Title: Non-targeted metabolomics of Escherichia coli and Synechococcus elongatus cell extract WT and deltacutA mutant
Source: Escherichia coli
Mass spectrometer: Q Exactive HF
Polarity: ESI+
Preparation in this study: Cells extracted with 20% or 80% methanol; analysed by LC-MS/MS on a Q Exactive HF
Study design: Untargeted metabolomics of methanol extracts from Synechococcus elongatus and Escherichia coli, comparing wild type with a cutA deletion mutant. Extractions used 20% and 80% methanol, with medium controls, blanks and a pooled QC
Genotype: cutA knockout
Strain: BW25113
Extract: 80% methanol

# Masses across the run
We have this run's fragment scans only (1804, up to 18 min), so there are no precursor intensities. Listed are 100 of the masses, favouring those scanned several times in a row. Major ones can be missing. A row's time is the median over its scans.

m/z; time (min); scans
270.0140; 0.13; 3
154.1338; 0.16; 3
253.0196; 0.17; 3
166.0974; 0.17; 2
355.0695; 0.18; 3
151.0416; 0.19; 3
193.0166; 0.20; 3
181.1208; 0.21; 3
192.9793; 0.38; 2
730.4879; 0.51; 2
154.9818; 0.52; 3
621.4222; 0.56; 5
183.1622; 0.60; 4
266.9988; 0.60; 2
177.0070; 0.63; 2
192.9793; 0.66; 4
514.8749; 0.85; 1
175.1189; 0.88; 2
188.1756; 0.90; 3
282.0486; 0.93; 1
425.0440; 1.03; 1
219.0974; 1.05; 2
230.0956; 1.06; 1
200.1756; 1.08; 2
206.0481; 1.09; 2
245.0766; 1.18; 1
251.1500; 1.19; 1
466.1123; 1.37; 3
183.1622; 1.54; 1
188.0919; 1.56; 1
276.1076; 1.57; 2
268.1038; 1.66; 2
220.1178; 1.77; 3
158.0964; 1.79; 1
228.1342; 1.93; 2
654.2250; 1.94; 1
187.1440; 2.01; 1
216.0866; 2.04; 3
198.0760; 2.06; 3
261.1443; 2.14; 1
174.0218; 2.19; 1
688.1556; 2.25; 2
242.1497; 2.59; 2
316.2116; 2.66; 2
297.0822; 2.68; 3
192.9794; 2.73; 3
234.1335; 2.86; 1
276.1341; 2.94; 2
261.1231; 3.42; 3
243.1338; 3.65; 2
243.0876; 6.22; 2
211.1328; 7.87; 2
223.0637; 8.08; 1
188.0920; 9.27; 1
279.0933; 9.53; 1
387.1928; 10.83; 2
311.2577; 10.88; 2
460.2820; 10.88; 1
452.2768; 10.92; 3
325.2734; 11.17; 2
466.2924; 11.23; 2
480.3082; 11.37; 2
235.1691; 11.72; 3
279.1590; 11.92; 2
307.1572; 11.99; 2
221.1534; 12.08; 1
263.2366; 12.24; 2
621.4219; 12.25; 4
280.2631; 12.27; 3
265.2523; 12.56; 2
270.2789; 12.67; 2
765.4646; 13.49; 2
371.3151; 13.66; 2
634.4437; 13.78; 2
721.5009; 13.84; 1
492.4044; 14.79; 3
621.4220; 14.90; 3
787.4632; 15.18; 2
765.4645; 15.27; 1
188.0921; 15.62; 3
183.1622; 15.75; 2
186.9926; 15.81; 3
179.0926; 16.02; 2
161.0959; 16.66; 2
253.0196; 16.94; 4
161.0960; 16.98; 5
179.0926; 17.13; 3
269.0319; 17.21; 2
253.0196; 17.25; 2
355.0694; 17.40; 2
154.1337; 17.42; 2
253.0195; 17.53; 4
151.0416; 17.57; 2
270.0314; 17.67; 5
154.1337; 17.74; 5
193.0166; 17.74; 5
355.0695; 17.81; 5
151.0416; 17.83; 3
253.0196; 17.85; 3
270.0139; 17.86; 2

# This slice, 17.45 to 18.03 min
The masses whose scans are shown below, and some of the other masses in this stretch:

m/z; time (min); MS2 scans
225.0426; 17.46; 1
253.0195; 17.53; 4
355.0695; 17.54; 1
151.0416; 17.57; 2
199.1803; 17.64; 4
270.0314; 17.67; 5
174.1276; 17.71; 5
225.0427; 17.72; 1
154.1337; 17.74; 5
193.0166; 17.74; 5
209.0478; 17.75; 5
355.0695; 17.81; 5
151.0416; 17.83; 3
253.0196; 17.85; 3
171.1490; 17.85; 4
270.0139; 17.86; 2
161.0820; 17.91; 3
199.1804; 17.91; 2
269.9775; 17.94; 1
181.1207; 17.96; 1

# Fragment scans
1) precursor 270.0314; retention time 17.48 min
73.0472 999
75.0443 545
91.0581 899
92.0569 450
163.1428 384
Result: Likely siloxane background ion. A better scan would help confirm this. Confidence 0.93.

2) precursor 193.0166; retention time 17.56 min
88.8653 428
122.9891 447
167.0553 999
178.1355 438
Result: Likely siloxane background ion. A better scan would help confirm this. Confidence 0.93.

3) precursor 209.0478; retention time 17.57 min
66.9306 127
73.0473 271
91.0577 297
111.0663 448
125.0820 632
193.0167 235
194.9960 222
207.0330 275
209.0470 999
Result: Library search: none. Formula: undetermined. Small ions: 111.0663 C4H7N4+.

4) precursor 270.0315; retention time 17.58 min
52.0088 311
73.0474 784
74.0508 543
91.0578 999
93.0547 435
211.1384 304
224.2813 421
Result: Likely siloxane background ion. A better scan would help confirm this. Confidence 0.93.

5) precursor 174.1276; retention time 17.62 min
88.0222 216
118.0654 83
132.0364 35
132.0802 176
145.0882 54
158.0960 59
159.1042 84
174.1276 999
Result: [M+H]+ of C12H15N, probably 2,2,4-Trimethyl-1,2-dihydroquinoline, CC1=CC(C)(C)Nc2ccccc21. Confidence 0.83.
Annotated peaks:
- 174.1276 = C12H16N+ (precursor)
- 159.1042 = C11H13N+•
- 158.0960 = C11H12N+ loss of CH4
- 145.0882 = C10H11N+•
- 132.0802 = C9H10N+ loss of C3H6
- 118.0654 = C8H8N+ loss of C4H8
Candidates for C12H15N [M+H]+, with the chance of each:
- 2,2,4-Trimethyl-1,2-dihydroquinoline, CC1=CC(C)(C)Nc2ccccc21: 0.83
- not listed: 0.17

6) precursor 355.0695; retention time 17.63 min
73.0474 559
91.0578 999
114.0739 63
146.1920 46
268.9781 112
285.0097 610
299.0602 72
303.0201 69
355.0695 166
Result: Likely siloxane background ion. Confidence 0.95.

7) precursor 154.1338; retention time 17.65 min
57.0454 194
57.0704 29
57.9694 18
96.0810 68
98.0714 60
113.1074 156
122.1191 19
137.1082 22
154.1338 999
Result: Composition C8H16N3+; not identified further. Confidence 1.00.
Annotated peaks:
- 154.1338 = C8H16N3+ (precursor)
- 137.1082 = C8H13N2+ loss of NH3
- 113.1074 = C6H13N2+ loss of C2H3N
- 98.0714 = C4H8N3+ loss of C4H8
- 96.0810 = C6H10N+ loss of C2H6N2
- 57.0704 = C4H9+ loss of C4H7N3
- 57.0454 = C2H5N2+ loss of C6H11N

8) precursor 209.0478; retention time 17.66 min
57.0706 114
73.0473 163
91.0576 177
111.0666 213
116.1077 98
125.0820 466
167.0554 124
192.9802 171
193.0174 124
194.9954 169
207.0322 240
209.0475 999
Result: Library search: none. Formula: undetermined. Small ions: 111.0666 C4H7N4+.

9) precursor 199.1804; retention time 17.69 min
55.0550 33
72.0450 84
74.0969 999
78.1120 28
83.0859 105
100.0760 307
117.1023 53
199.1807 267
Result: Likely formula C11H22N2O ([M+H]+, ion C11H23N2O+). Confidence 0.96. Class: Organic carbonic acids and derivatives.
Annotated peaks:
- 199.1807 = C11H23N2O+ (precursor)
- 117.1023 = C5H13N2O+ loss of C6H10
- 100.0760 = C5H10NO+ loss of C6H13N
- 83.0859 = C6H11+
- 74.0969 = C4H12N+
- 72.0450 = C3H6NO+
Candidates for C11H22N2O [M+H]+, with the chance of each:
- 3-cyclohexyl-1,1-diethylurea, CCN(CC)C(=O)NC1CCCCC1: 0.20
- not listed: 0.80

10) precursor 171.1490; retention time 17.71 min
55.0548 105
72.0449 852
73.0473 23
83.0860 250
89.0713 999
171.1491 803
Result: Likely formula C9H18N2O ([M+H]+, ion C9H19N2O+). Confidence 0.90.
Annotated peaks:
- 171.1491 = C9H19N2O+ (precursor)
- 89.0713 = C3H9N2O+ loss of C6H10
- 83.0860 = C6H11+ loss of C3H8N2O
- 72.0449 = C3H6NO+ loss of C6H13N
- 55.0548 = C4H7+
Candidates for C9H18N2O [M+H]+, with the chance of each:
- 3-Cyclohexyl-1,1-dimethylurea, CN(C)C(=O)NC1CCCCC1: 0.28
- not listed: 0.72

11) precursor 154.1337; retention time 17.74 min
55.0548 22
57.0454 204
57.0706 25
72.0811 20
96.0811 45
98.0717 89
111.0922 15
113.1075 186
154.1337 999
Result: Composition C8H16N3+; not identified further. Confidence 1.00.
Annotated peaks:
- 154.1337 = C8H16N3+ (precursor)
- 113.1075 = C6H13N2+ loss of C2H3N
- 111.0922 = C6H11N2+ loss of C2H5N
- 98.0717 = C4H8N3+ loss of C4H8
- 96.0811 = C6H10N+ loss of C2H6N2
- 72.0811 = C4H10N+ loss of C4H6N2
- 57.0706 = C4H9+ loss of C4H7N3
- 57.0454 = C2H5N2+ loss of C6H11N
- 55.0548 = C4H7+ loss of C4H9N3

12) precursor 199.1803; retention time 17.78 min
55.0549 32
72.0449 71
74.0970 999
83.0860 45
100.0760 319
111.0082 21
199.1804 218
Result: Likely formula C11H22N2O ([M+H]+, ion C11H23N2O+). Confidence 0.96. Class: Organic carbonic acids and derivatives.
Annotated peaks:
- 199.1804 = C11H23N2O+ (precursor)
- 100.0760 = C5H10NO+ loss of C6H13N
- 83.0860 = C6H11+
- 74.0970 = C4H12N+
- 72.0449 = C3H6NO+
Candidates for C11H22N2O [M+H]+, with the chance of each:
- 3-cyclohexyl-1,1-diethylurea, CCN(CC)C(=O)NC1CCCCC1: 0.20
- not listed: 0.80

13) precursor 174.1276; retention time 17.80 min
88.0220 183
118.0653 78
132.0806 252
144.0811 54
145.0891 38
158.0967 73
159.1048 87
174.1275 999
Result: Neutral formula C12H15N ([M+H]+); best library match 2,2,4-Trimethyl-1,2-dihydroquinoline, SMILES CC1=CC(C)(C)Nc2ccccc21. Class: Quinolines and derivatives.
Annotated peaks:
- 174.1275 = C12H16N+ (precursor)
- 159.1048 = C11H13N+•
- 158.0967 = C11H12N+ loss of CH4
- 145.0891 = C10H11N+•
- 144.0811 = C10H10N+ loss of C2H6
- 132.0806 = C9H10N+ loss of C3H6
- 118.0653 = C8H8N+ loss of C4H8

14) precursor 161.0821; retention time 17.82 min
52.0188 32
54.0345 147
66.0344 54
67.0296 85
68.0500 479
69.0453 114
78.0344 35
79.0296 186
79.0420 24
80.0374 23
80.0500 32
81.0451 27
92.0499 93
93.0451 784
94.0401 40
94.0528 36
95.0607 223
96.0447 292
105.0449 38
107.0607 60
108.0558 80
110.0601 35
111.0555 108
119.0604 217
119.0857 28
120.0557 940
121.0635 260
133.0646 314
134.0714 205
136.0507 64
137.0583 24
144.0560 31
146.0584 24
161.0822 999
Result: Composition C8H9N4+; not identified further. Confidence 1.00.
Annotated peaks:
- 161.0822 = C8H9N4+ (precursor)
- 134.0714 = C7H8N3+ loss of HCN
- 121.0635 = C6H7N3+•
- 120.0557 = C6H6N3+ loss of C2H3N
- 119.0604 = C7H7N2+ loss of CH2N2
- 108.0558 = C5H6N3+ loss of C3H3N
- 107.0607 = C6H7N2+ loss of C2H2N2
- 105.0449 = C6H5N2+ loss of C2H4N2
- 95.0607 = C5H7N2+ loss of C3H2N2
- 94.0401 = C4H4N3+ loss of C4H5N
- 93.0451 = C5H5N2+ loss of C3H4N2
- 92.0499 = C6H6N+ loss of C2H3N3
- 79.0296 = C4H3N2+ loss of C4H6N2
- 69.0453 = C3H5N2+ loss of C5H4N2
- 68.0500 = C4H6N+ loss of C4H3N3
- 67.0296 = C3H3N2+ loss of C5H6N2
- 66.0344 = C4H4N+ loss of C4H5N3
- 54.0345 = C3H4N+

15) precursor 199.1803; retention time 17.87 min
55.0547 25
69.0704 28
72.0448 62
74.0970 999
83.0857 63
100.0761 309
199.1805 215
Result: Likely formula C11H22N2O ([M+H]+, ion C11H23N2O+). Confidence 0.96. Class: Organic carbonic acids and derivatives.
Annotated peaks:
- 199.1805 = C11H23N2O+ (precursor)
- 100.0761 = C5H10NO+ loss of C6H13N
- 83.0857 = C6H11+
- 74.0970 = C4H12N+
- 72.0448 = C3H6NO+
Candidates for C11H22N2O [M+H]+, with the chance of each:
- 3-cyclohexyl-1,1-diethylurea, CCN(CC)C(=O)NC1CCCCC1: 0.20
- not listed: 0.80

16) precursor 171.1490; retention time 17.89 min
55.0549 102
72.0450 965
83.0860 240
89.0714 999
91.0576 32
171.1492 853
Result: Likely formula C9H18N2O ([M+H]+, ion C9H19N2O+). Confidence 0.90.
Annotated peaks:
- 171.1492 = C9H19N2O+ (precursor)
- 89.0714 = C3H9N2O+ loss of C6H10
- 83.0860 = C6H11+ loss of C3H8N2O
- 72.0450 = C3H6NO+ loss of C6H13N
- 55.0549 = C4H7+
Candidates for C9H18N2O [M+H]+, with the chance of each:
- 3-Cyclohexyl-1,1-dimethylurea, CN(C)C(=O)NC1CCCCC1: 0.28
- not listed: 0.72

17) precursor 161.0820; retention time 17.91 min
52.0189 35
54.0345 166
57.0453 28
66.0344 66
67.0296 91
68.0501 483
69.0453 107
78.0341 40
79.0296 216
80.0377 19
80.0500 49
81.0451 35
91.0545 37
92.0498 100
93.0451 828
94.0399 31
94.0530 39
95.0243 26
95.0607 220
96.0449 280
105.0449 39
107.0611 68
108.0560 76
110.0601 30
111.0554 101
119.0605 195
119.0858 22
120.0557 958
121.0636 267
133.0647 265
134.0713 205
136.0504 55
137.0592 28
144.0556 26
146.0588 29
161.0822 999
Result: Composition C8H9N4+; not identified further. Confidence 1.00.
Annotated peaks:
- 161.0822 = C8H9N4+ (precursor)
- 134.0713 = C7H8N3+ loss of HCN
- 121.0636 = C6H7N3+•
- 120.0557 = C6H6N3+ loss of C2H3N
- 119.0605 = C7H7N2+ loss of CH2N2
- 108.0560 = C5H6N3+ loss of C3H3N
- 107.0611 = C6H7N2+ loss of C2H2N2
- 105.0449 = C6H5N2+ loss of C2H4N2
- 95.0607 = C5H7N2+ loss of C3H2N2
- 93.0451 = C5H5N2+ loss of C3H4N2
- 92.0498 = C6H6N+ loss of C2H3N3
- 80.0500 = C5H6N+ loss of C3H3N3
- 79.0296 = C4H3N2+ loss of C4H6N2
- 78.0341 = C5H4N+ loss of C3H5N3
- 69.0453 = C3H5N2+ loss of C5H4N2
- 68.0501 = C4H6N+ loss of C4H3N3
- 67.0296 = C3H3N2+ loss of C5H6N2
- 66.0344 = C4H4N+ loss of C4H5N3
- 54.0345 = C3H4N+

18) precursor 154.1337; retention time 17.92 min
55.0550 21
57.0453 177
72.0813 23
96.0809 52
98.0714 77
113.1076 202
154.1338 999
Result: Composition C8H16N3+; not identified further. Confidence 1.00.
Annotated peaks:
- 154.1338 = C8H16N3+ (precursor)
- 113.1076 = C6H13N2+ loss of C2H3N
- 98.0714 = C4H8N3+ loss of C4H8
- 96.0809 = C6H10N+ loss of C2H6N2
- 72.0813 = C4H10N+ loss of C4H6N2
- 57.0453 = C2H5N2+ loss of C6H11N
- 55.0550 = C4H7+ loss of C4H9N3

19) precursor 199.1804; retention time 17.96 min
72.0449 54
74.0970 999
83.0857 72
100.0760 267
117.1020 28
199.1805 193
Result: Likely formula C11H22N2O ([M+H]+, ion C11H23N2O+). Confidence 0.96. Class: Organic carbonic acids and derivatives.
Annotated peaks:
- 199.1805 = C11H23N2O+ (precursor)
- 100.0760 = C5H10NO+ loss of C6H13N
- 83.0857 = C6H11+
- 74.0970 = C4H12N+
- 72.0449 = C3H6NO+
Candidates for C11H22N2O [M+H]+, with the chance of each:
- 3-cyclohexyl-1,1-diethylurea, CCN(CC)C(=O)NC1CCCCC1: 0.20
- not listed: 0.80

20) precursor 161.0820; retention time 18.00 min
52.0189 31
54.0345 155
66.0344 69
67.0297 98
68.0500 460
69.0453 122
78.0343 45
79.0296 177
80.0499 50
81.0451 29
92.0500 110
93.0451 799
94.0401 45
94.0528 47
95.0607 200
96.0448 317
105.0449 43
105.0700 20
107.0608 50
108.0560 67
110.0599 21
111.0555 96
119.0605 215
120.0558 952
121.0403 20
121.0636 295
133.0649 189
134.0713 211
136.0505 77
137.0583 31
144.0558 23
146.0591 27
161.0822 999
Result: Composition C8H9N4+; not identified further. Confidence 1.00.
Annotated peaks:
- 161.0822 = C8H9N4+ (precursor)
- 134.0713 = C7H8N3+ loss of HCN
- 121.0636 = C6H7N3+•
- 120.0558 = C6H6N3+ loss of C2H3N
- 119.0605 = C7H7N2+ loss of CH2N2
- 108.0560 = C5H6N3+ loss of C3H3N
- 107.0608 = C6H7N2+ loss of C2H2N2
- 105.0449 = C6H5N2+ loss of C2H4N2
- 95.0607 = C5H7N2+ loss of C3H2N2
- 94.0401 = C4H4N3+ loss of C4H5N
- 93.0451 = C5H5N2+ loss of C3H4N2
- 92.0500 = C6H6N+ loss of C2H3N3
- 80.0499 = C5H6N+ loss of C3H3N3
- 79.0296 = C4H3N2+ loss of C4H6N2
- 78.0343 = C5H4N+ loss of C3H5N3
- 69.0453 = C3H5N2+ loss of C5H4N2
- 68.0500 = C4H6N+ loss of C4H3N3
- 67.0297 = C3H3N2+ loss of C5H6N2
- 66.0344 = C4H4N+ loss of C4H5N3
- 54.0345 = C3H4N+

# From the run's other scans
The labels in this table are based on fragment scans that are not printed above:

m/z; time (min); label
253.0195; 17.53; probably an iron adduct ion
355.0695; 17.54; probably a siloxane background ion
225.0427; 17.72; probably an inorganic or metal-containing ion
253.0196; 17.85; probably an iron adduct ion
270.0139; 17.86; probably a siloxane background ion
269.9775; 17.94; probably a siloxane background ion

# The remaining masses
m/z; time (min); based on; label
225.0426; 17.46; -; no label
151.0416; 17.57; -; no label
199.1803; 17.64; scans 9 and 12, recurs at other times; probably C11H22N2O [M+H]+ (perhaps background, or a peak's tail)
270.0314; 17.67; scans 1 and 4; probably a siloxane background ion
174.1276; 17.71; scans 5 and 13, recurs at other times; likely 2,2,4-Trimethyl-1,2-dihydroquinoline, C12H15N [M+H]+, usually a lab contaminant (perhaps background, or a peak's tail)
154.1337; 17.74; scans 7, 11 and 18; C8H16N3+
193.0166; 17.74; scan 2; probably a siloxane background ion
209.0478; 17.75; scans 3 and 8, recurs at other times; no label (perhaps background, or a peak's tail)
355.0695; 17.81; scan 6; probably a siloxane background ion
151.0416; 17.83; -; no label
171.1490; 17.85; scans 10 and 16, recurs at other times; probably C9H18N2O [M+H]+ (perhaps background, or a peak's tail)
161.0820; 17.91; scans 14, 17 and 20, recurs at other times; C8H9N4+ (perhaps background, or a peak's tail)
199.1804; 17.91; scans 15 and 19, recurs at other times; probably C11H22N2O [M+H]+ (perhaps background, or a peak's tail)
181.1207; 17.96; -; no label